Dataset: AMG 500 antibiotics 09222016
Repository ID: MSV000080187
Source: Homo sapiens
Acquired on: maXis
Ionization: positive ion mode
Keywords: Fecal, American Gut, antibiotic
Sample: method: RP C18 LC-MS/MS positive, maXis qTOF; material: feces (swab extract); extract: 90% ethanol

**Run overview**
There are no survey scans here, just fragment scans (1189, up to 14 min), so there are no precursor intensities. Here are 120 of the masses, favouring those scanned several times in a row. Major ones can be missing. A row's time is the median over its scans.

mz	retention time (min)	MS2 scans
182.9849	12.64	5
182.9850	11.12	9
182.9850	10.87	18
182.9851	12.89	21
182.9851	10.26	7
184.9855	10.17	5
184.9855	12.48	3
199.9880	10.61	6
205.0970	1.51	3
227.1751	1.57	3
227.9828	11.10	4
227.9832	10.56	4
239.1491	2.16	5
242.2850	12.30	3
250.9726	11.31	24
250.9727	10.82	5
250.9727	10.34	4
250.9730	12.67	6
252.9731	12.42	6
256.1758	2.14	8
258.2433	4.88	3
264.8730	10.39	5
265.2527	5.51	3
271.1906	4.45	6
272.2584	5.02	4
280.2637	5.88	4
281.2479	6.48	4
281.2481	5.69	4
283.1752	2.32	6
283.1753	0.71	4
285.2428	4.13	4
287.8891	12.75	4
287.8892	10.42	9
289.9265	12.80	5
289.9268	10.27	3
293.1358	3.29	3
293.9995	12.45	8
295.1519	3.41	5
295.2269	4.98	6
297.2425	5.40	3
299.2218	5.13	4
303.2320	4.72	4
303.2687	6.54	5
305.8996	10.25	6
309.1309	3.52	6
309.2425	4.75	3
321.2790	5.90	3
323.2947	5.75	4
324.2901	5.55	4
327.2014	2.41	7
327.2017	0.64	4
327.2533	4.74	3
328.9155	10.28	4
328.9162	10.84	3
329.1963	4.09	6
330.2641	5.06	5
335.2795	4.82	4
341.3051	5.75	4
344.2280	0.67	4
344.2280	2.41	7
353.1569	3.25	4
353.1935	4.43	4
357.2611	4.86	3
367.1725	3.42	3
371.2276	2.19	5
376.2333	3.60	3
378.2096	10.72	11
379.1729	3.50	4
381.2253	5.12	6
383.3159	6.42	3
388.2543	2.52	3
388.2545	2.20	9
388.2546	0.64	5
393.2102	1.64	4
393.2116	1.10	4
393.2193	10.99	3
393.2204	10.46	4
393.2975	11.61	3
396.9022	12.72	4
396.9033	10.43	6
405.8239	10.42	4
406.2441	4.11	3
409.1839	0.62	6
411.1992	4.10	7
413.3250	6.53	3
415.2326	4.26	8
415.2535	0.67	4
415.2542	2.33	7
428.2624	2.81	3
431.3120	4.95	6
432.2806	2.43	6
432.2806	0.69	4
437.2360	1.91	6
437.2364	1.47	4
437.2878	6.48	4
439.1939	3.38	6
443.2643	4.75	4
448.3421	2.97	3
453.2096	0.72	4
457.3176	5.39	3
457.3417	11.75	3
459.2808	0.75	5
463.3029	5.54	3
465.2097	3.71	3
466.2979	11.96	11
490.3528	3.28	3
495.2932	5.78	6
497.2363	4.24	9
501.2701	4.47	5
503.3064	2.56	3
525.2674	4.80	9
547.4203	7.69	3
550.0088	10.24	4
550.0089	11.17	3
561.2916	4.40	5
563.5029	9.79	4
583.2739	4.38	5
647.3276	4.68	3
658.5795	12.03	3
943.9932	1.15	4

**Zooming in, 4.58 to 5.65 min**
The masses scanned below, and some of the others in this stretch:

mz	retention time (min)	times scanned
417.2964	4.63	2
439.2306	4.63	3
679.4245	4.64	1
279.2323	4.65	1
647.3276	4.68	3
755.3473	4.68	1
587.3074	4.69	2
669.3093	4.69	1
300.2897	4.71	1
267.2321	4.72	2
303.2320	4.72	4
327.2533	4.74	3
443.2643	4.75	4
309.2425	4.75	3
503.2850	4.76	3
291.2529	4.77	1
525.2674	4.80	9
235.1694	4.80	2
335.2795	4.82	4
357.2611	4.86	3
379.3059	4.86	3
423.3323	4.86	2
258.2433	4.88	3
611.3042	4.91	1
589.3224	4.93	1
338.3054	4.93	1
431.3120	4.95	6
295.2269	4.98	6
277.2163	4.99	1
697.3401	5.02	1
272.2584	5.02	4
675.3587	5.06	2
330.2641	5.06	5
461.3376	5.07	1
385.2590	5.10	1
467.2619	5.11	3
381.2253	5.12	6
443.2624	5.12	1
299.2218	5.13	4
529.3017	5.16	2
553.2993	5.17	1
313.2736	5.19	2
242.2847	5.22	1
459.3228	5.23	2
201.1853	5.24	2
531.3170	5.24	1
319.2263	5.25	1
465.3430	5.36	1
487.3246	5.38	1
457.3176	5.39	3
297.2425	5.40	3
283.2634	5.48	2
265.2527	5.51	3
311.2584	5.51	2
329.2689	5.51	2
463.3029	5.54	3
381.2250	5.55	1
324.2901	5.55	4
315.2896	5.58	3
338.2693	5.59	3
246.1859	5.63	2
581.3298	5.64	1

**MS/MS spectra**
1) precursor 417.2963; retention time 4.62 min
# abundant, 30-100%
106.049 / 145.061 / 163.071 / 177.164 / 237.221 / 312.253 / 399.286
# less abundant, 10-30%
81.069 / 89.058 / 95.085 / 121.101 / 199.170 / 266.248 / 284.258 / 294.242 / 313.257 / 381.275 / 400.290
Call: C21H41N2O6+; most likely C21H40N2O6 as [M+H]+. No structure assigned. Confidence 0.95. Class: Carboxylic acids and derivatives.
Structure candidates for C21H40N2O6 [M+H]+, most likely first: CCCCCCCCCCCCCC(O)CC(=O)NCC(=O)NC(CO)C(=O)O (in silico) 20%; CC(C)CCCCCCCCCCC(O)CC(=O)NCC(=O)NC(CO)C(=O)O (in silico) 4%; none of these 76%
Peak assignments: 294.242 = C18H32NO2+; 284.258 = C17H34NO2+; 266.248 = C17H32NO+; 237.221 = C16H29O+; 177.164 = C13H21+; 163.071 = C5H11N2O4+; 145.061 = C5H9N2O3+; 121.101 = C9H13+; 106.049 = C3H8NO3+; 95.085 = C7H11+; 81.069 = C6H9+

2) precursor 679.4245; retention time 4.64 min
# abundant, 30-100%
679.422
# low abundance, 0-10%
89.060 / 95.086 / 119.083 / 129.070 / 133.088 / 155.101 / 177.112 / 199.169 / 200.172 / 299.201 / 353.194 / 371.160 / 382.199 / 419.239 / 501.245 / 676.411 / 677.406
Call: Composition C32H64NaO13+; not identified further. Another ion of the same compound would help confirm this.

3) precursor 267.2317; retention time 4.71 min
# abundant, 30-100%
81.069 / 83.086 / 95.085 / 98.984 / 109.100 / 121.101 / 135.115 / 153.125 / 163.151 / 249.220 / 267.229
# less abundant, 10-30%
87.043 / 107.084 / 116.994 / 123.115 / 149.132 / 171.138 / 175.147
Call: Mass differences fit H2O to 249.220. Small ions: 171.138 C10H19O2+, 149.132 C11H17+, 121.101 C9H13+, 95.085 C7H11+, 83.086 C6H11+.

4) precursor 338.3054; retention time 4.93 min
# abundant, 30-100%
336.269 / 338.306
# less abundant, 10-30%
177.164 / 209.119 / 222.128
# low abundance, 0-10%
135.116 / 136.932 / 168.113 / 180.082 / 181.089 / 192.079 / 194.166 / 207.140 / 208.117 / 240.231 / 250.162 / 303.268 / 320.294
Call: Best ion formula, uncertain: C21H40NO2+. Much of the strong signal is not assigned to this ion.

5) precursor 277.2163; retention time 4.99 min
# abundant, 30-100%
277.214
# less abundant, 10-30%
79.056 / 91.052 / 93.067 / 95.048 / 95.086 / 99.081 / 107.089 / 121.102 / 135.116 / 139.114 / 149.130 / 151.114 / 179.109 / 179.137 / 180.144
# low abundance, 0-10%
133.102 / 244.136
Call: Composition C18H29O2+; not identified further.

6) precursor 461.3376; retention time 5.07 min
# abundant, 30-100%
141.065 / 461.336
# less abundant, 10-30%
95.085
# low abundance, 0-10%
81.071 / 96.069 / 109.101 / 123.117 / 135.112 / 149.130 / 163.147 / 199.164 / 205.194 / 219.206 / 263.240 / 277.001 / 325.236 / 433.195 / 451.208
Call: Best ion formula, uncertain: C27H45N2O4+. Confidence 0.84.
Peak assignments: 461.336 = C27H45N2O4+ precursor; 325.236 = C19H33O4+; 219.206 = C11H27N2O2+; 205.194 = C15H25+; 163.147 = C12H19+; 141.065 = C6H9N2O2+; 135.112 = C5H15N2O2+; 123.117 = C9H15+; 109.101 = C8H13+; 95.085 = C7H11+

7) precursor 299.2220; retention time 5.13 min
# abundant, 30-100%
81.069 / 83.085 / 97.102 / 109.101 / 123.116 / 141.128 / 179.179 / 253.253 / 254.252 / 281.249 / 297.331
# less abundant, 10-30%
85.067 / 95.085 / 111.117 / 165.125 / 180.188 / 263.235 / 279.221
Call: Best ion formula, uncertain: C17H31O4+.

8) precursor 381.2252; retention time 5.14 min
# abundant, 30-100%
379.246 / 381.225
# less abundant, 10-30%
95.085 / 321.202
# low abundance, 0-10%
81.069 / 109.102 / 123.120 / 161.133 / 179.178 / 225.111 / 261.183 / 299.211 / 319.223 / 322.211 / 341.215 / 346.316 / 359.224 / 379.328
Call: Best ion formula, uncertain: C19H34NaO6+.

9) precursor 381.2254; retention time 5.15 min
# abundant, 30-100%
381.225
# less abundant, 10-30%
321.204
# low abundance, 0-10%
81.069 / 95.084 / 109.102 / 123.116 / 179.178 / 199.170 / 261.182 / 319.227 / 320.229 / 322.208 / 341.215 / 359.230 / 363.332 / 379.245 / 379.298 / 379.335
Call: Best ion formula, uncertain: C19H34NaO6+. This scan alone may not settle the call. Confidence 0.80.
Peak assignments: 381.225 = C19H34NaO6+ precursor; 321.204 = C19H29O4+; 261.182 = C15H26NaO2+; 179.178 = C13H23+; 123.116 = C9H15+; 95.084 = C7H11+; 81.069 = C6H9+

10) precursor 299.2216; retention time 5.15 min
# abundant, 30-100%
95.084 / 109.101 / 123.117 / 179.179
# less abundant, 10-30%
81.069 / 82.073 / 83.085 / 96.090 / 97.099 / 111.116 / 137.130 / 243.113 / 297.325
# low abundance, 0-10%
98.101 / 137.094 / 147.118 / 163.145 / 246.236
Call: Best ion formula, uncertain: C17H31O4+. This scan alone may not settle the call. Confidence 0.86.
Peak assignments: 179.179 = C13H23+; 123.117 = C9H15+; 111.116 = C8H15+; 109.101 = C8H13+; 83.085 = C6H11+; 81.069 = C6H9+

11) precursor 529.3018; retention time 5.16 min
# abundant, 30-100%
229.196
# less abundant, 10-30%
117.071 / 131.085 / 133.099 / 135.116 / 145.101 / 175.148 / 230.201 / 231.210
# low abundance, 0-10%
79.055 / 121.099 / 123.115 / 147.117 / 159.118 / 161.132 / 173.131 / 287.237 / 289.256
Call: Small ions: 161.132 C12H17+, 145.101 C11H13+, 131.085 C10H11+.

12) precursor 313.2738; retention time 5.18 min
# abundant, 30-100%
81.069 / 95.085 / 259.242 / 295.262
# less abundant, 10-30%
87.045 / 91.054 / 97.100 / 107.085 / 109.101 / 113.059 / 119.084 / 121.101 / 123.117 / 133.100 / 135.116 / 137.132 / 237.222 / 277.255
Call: C19H37O3+; most likely C19H36O3 as [M+H]+. No structure assigned. Confidence 0.79.
Peak assignments: 295.262 = C19H35O2+ (loss of H2O); 259.242 = C19H31+ (loss of 3 H2O); 137.132 = C10H17+; 135.116 = C10H15+; 133.100 = C10H13+; 123.117 = C9H15+; 121.101 = C9H13+; 119.084 = C9H11+; 113.059 = C6H9O2+; 109.101 = C8H13+; 107.085 = C8H11+; 97.100 = C7H13+; 95.085 = C7H11+; 91.054 = C7H7+; 81.069 = C6H9+

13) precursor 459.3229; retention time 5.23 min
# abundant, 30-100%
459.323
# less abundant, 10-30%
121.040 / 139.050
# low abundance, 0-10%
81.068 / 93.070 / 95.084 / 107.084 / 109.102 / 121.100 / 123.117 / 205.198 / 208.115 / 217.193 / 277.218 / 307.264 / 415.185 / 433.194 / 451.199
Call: Small ions: 139.050 C6H7N2O2+, 123.117 C9H15+.

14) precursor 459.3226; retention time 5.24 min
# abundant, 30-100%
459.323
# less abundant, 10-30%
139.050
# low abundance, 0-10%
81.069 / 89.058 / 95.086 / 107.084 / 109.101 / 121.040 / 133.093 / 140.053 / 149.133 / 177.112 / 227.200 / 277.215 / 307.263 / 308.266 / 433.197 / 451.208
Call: Small ions: 139.050 C6H7N2O2+, 109.101 C8H13+, 95.086 C7H11+. Formula candidates: C27H43N2O4+ 0.15.

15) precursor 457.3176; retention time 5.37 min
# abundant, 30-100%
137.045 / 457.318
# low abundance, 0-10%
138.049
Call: Best ion formula, uncertain: C26H41N4O3+. Confidence 0.56.
Peak assignments: 457.318 = C26H41N4O3+ precursor; 137.045 = C5H5N4O+

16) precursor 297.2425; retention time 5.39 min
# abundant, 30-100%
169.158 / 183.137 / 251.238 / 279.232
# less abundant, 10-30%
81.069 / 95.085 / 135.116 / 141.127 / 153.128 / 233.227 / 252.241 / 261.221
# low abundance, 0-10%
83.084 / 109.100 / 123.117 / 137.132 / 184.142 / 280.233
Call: C18H33O3+; most likely C18H32O3 as [M+H]+. No structure assigned. Confidence 0.85.
Peak assignments: 279.232 = C18H31O2+ (loss of H2O); 183.137 = C11H19O2+; 169.158 = C11H21O+; 153.128 = C10H17O+; 141.127 = C9H17O+; 137.132 = C10H17+; 135.116 = C10H15+; 123.117 = C9H15+; 109.100 = C8H13+; 95.085 = C7H11+; 81.069 = C6H9+

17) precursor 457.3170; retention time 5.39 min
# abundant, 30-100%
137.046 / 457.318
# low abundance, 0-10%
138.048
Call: Best ion formula, uncertain: C26H41N4O3+. Confidence 0.56.
Peak assignments: 457.318 = C26H41N4O3+ precursor; 137.046 = C5H5N4O+

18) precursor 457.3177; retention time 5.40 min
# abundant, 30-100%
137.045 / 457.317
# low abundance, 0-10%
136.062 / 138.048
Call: Best ion formula, uncertain: C26H41N4O3+. Confidence 0.56.
Peak assignments: 457.317 = C26H41N4O3+ precursor; 137.045 = C5H5N4O+

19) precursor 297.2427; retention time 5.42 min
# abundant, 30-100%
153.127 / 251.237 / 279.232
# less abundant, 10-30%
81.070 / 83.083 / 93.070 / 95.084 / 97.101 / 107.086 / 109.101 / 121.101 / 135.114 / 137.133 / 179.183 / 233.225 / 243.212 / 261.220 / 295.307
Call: C18H33O3+; most likely C18H32O3 as [M+H]+. No structure assigned. Confidence 0.82.
Peak assignments: 261.220 = C18H29O+ (loss of 2 H2O); 251.237 = C17H31O+ (loss of CH2O2); 233.225 = C17H29+ (loss of CH2O2 + H2O); 153.127 = C10H17O+; 137.133 = C10H17+; 121.101 = C9H13+; 109.101 = C8H13+; 107.086 = C8H11+; 97.101 = C7H13+; 93.070 = C7H9+; 81.070 = C6H9+

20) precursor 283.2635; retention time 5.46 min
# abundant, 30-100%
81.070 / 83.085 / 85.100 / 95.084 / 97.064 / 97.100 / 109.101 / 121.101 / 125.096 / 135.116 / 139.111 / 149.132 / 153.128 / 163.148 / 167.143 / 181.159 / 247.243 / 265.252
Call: Composition C18H35O2+; not identified further. Confidence 1.00.
Peak assignments: 265.252 = C18H33O+ (loss of H2O); 181.159 = C12H21O+; 167.143 = C11H19O+; 149.132 = C11H17+; 139.111 = C9H15O+; 135.116 = C10H15+; 125.096 = C8H13O+; 121.101 = C9H13+; 109.101 = C8H13+; 97.100 = C7H13+; 97.064 = C6H9O+; 95.084 = C7H11+; 85.100 = C6H13+; 83.085 = C6H11+; 81.070 = C6H9+

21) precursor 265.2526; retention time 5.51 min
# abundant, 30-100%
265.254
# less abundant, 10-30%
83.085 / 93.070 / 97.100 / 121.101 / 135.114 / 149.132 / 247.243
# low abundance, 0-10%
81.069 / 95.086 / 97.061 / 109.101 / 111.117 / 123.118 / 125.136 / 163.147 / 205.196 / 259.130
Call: Small ions: 163.147 C12H19+, 149.132 C11H17+, 121.101 C9H13+, 109.101 C8H13+, 97.100 C7H13+, 83.085 C6H11+, 81.069 C6H9+.

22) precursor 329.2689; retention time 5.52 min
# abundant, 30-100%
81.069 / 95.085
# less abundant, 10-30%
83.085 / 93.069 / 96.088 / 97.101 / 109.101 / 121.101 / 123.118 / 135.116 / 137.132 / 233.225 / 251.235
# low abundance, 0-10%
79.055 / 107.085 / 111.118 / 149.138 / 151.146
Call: Tentatively Avocadene 1-acetate, C=CCCCCCCCCCCCC(O)CC(O)COC(C)=O or a related isomer (C19H36O4, [M+H]+). Confidence 0.65. Class: Fatty Acyls.
Peak assignments: 233.225 = C17H29+; 137.132 = C10H17+; 135.116 = C10H15+; 121.101 = C9H13+; 109.101 = C8H13+; 107.085 = C8H11+; 97.101 = C7H13+; 95.085 = C7H11+; 93.069 = C7H9+; 83.085 = C6H11+; 81.069 = C6H9+; 79.055 = C6H7+

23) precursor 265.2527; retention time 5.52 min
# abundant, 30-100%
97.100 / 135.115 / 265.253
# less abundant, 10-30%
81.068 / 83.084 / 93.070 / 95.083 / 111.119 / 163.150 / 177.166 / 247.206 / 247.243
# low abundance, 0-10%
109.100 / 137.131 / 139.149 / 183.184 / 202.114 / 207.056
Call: Small ions: 93.070 C7H9+.

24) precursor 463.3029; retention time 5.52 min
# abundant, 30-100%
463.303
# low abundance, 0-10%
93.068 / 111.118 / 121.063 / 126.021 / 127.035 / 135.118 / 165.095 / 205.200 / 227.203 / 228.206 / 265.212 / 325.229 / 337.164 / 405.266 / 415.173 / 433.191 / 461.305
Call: Composition C25H44NaO6+; not identified further. Another ion of the same compound would help confirm this.

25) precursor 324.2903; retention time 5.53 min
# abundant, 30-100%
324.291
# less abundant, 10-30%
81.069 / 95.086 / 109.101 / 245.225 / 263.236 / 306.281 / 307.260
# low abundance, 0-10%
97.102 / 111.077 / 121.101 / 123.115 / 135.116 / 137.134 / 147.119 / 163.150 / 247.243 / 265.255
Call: Small ions: 135.116 C10H15+, 121.101 C9H13+, 109.101 C8H13+, 81.069 C6H9+.

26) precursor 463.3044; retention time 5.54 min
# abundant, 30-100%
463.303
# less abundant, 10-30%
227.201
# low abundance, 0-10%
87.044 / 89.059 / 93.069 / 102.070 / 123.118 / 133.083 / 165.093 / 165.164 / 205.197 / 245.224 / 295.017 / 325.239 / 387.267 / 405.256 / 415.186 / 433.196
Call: Best ion formula, uncertain: C25H44NaO6+. Another ion of the same compound would help confirm this.

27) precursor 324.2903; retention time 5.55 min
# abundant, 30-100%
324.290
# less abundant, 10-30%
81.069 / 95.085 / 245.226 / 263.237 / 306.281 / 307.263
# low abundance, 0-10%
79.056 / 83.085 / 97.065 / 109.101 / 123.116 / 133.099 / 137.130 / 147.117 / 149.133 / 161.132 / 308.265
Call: Composition C20H38NO2+; not identified further. Confidence 1.00.
Peak assignments: 324.290 = C20H38NO2+ precursor; 263.237 = C18H31O+ (loss of C2H7NO); 245.226 = C18H29+; 161.132 = C12H17+; 149.133 = C11H17+; 147.117 = C11H15+; 123.116 = C9H15+; 109.101 = C8H13+; 97.065 = C6H9O+; 95.085 = C7H11+; 83.085 = C6H11+; 81.069 = C6H9+

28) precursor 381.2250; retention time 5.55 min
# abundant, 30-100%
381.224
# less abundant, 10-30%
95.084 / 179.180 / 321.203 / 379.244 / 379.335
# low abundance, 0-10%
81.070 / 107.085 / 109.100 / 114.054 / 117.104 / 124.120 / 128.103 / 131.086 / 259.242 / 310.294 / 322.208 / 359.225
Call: Mass differences fit C2H4O2 to 321.203. Small ions: 109.100 C8H13+, 107.085 C8H11+, 81.070 C6H9+.

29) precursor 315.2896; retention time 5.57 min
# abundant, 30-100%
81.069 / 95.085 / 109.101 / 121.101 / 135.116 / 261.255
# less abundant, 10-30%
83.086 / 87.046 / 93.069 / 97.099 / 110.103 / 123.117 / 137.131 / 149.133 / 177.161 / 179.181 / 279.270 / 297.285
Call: Best ion formula, uncertain: C19H39O3+. Another ion of the same compound would help confirm this. Confidence 0.88.
Peak assignments: 135.116 = C10H15+; 123.117 = C9H15+; 121.101 = C9H13+; 109.101 = C8H13+; 95.085 = C7H11+; 93.069 = C7H9+; 83.086 = C6H11+; 81.069 = C6H9+

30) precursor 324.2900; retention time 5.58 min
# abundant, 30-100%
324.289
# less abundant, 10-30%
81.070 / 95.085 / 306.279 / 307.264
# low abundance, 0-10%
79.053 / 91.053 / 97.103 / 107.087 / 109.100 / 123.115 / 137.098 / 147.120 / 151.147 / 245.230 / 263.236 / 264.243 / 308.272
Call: Composition C20H38NO2+; not identified further. This scan alone may not settle the call.

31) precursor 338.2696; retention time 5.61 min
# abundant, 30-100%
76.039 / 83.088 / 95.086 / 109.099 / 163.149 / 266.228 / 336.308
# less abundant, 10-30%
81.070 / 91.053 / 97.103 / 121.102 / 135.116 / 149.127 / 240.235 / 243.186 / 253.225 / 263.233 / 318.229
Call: Probably FA 18:2 amide of glycine, C20H35NO3, as [M+H]+.

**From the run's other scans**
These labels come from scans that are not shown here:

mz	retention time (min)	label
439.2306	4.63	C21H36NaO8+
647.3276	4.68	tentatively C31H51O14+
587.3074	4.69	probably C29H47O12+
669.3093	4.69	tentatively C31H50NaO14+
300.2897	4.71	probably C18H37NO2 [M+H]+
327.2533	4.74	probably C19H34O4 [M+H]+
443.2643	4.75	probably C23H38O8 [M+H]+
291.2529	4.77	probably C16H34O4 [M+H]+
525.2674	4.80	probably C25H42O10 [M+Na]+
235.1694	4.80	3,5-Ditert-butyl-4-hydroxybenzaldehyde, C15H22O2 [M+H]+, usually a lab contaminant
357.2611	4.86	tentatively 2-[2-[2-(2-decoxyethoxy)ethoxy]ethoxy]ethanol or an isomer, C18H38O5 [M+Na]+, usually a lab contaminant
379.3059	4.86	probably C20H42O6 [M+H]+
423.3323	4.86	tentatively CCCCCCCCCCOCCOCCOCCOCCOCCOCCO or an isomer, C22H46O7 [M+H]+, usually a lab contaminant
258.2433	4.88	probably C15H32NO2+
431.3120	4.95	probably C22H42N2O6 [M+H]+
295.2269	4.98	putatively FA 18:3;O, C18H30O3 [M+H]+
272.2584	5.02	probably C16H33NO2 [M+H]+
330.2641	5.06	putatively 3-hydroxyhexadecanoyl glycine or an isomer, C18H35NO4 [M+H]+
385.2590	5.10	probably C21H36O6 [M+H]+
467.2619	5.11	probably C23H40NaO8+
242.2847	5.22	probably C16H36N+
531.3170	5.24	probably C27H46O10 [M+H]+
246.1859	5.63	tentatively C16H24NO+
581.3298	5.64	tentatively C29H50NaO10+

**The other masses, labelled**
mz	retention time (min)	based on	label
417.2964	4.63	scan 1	probably C21H40N2O6 [M+H]+
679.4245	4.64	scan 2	probably C32H64NaO13+
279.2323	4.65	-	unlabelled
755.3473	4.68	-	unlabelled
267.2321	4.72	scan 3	unlabelled
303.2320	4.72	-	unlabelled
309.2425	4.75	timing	probably [M+H-H2O]+ of the molecule that gives 327.2533 (C19H34O4)
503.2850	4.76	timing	probably [M+H]+ of the molecule that gives 525.2674 (C25H42O10)
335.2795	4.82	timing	probably [M+H]+ of the molecule that gives 357.2611 (C18H38O5), usually a lab contaminant
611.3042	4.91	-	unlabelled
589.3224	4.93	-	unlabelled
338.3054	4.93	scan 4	tentatively C21H40NO2+ (the spectrum may be mixed)
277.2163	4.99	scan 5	probably C18H29O2+
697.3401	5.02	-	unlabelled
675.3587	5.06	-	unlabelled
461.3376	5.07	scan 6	tentatively C27H45N2O4+
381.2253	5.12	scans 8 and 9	tentatively C19H34NaO6+
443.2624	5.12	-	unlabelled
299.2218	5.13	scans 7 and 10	tentatively C17H31O4+
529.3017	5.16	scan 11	unlabelled
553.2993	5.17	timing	probably [M+Na]+ of the molecule that gives 531.3170 (C27H46O10)
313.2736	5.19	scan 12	probably C19H36O3 [M+H]+
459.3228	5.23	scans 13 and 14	unlabelled
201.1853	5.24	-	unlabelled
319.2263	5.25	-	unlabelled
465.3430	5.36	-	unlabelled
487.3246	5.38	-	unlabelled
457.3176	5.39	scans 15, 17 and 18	tentatively C26H41N4O3+
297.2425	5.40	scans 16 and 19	probably C18H32O3 [M+H]+
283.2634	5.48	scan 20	C18H35O2+
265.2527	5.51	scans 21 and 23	unlabelled
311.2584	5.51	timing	probably [M+H-H2O]+ of the molecule that gives 329.2689 (tentatively Avocadene 1-acetate or an isomer)
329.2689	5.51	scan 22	tentatively Avocadene 1-acetate or an isomer, C19H36O4 [M+H]+
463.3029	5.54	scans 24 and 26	probably C25H44NaO6+
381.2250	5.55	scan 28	unlabelled
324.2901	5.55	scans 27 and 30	C20H38NO2+
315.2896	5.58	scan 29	tentatively C19H39O3+
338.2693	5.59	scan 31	likely FA 18:2 amide of glycine, C20H35NO3 [M+H]+

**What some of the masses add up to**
- At 4.74 min, 2 masses probably come from one molecule, C19H34O4: 327.2533 [M+H]+ and 309.2425 [M+H-H2O]+.
- At 4.80 min, 2 masses probably come from one molecule, C25H42O10: 525.2674 [M+Na]+ and 503.2850 [M+H]+.
- At 4.86 min, 2 masses probably come from one molecule, tentatively 2-[2-[2-(2-decoxyethoxy)ethoxy]ethoxy]ethanol or an isomer (C18H38O5), usually a lab contaminant: 357.2611 [M+Na]+ and 335.2795 [M+H]+.
- At 5.24 min, 2 masses probably come from one molecule, C27H46O10: 531.3170 [M+H]+ and 553.2993 [M+Na]+.
- At 5.51 min, 2 masses probably come from one molecule, tentatively Avocadene 1-acetate or an isomer (C19H36O4): 329.2689 [M+H]+ and 311.2584 [M+H-H2O]+.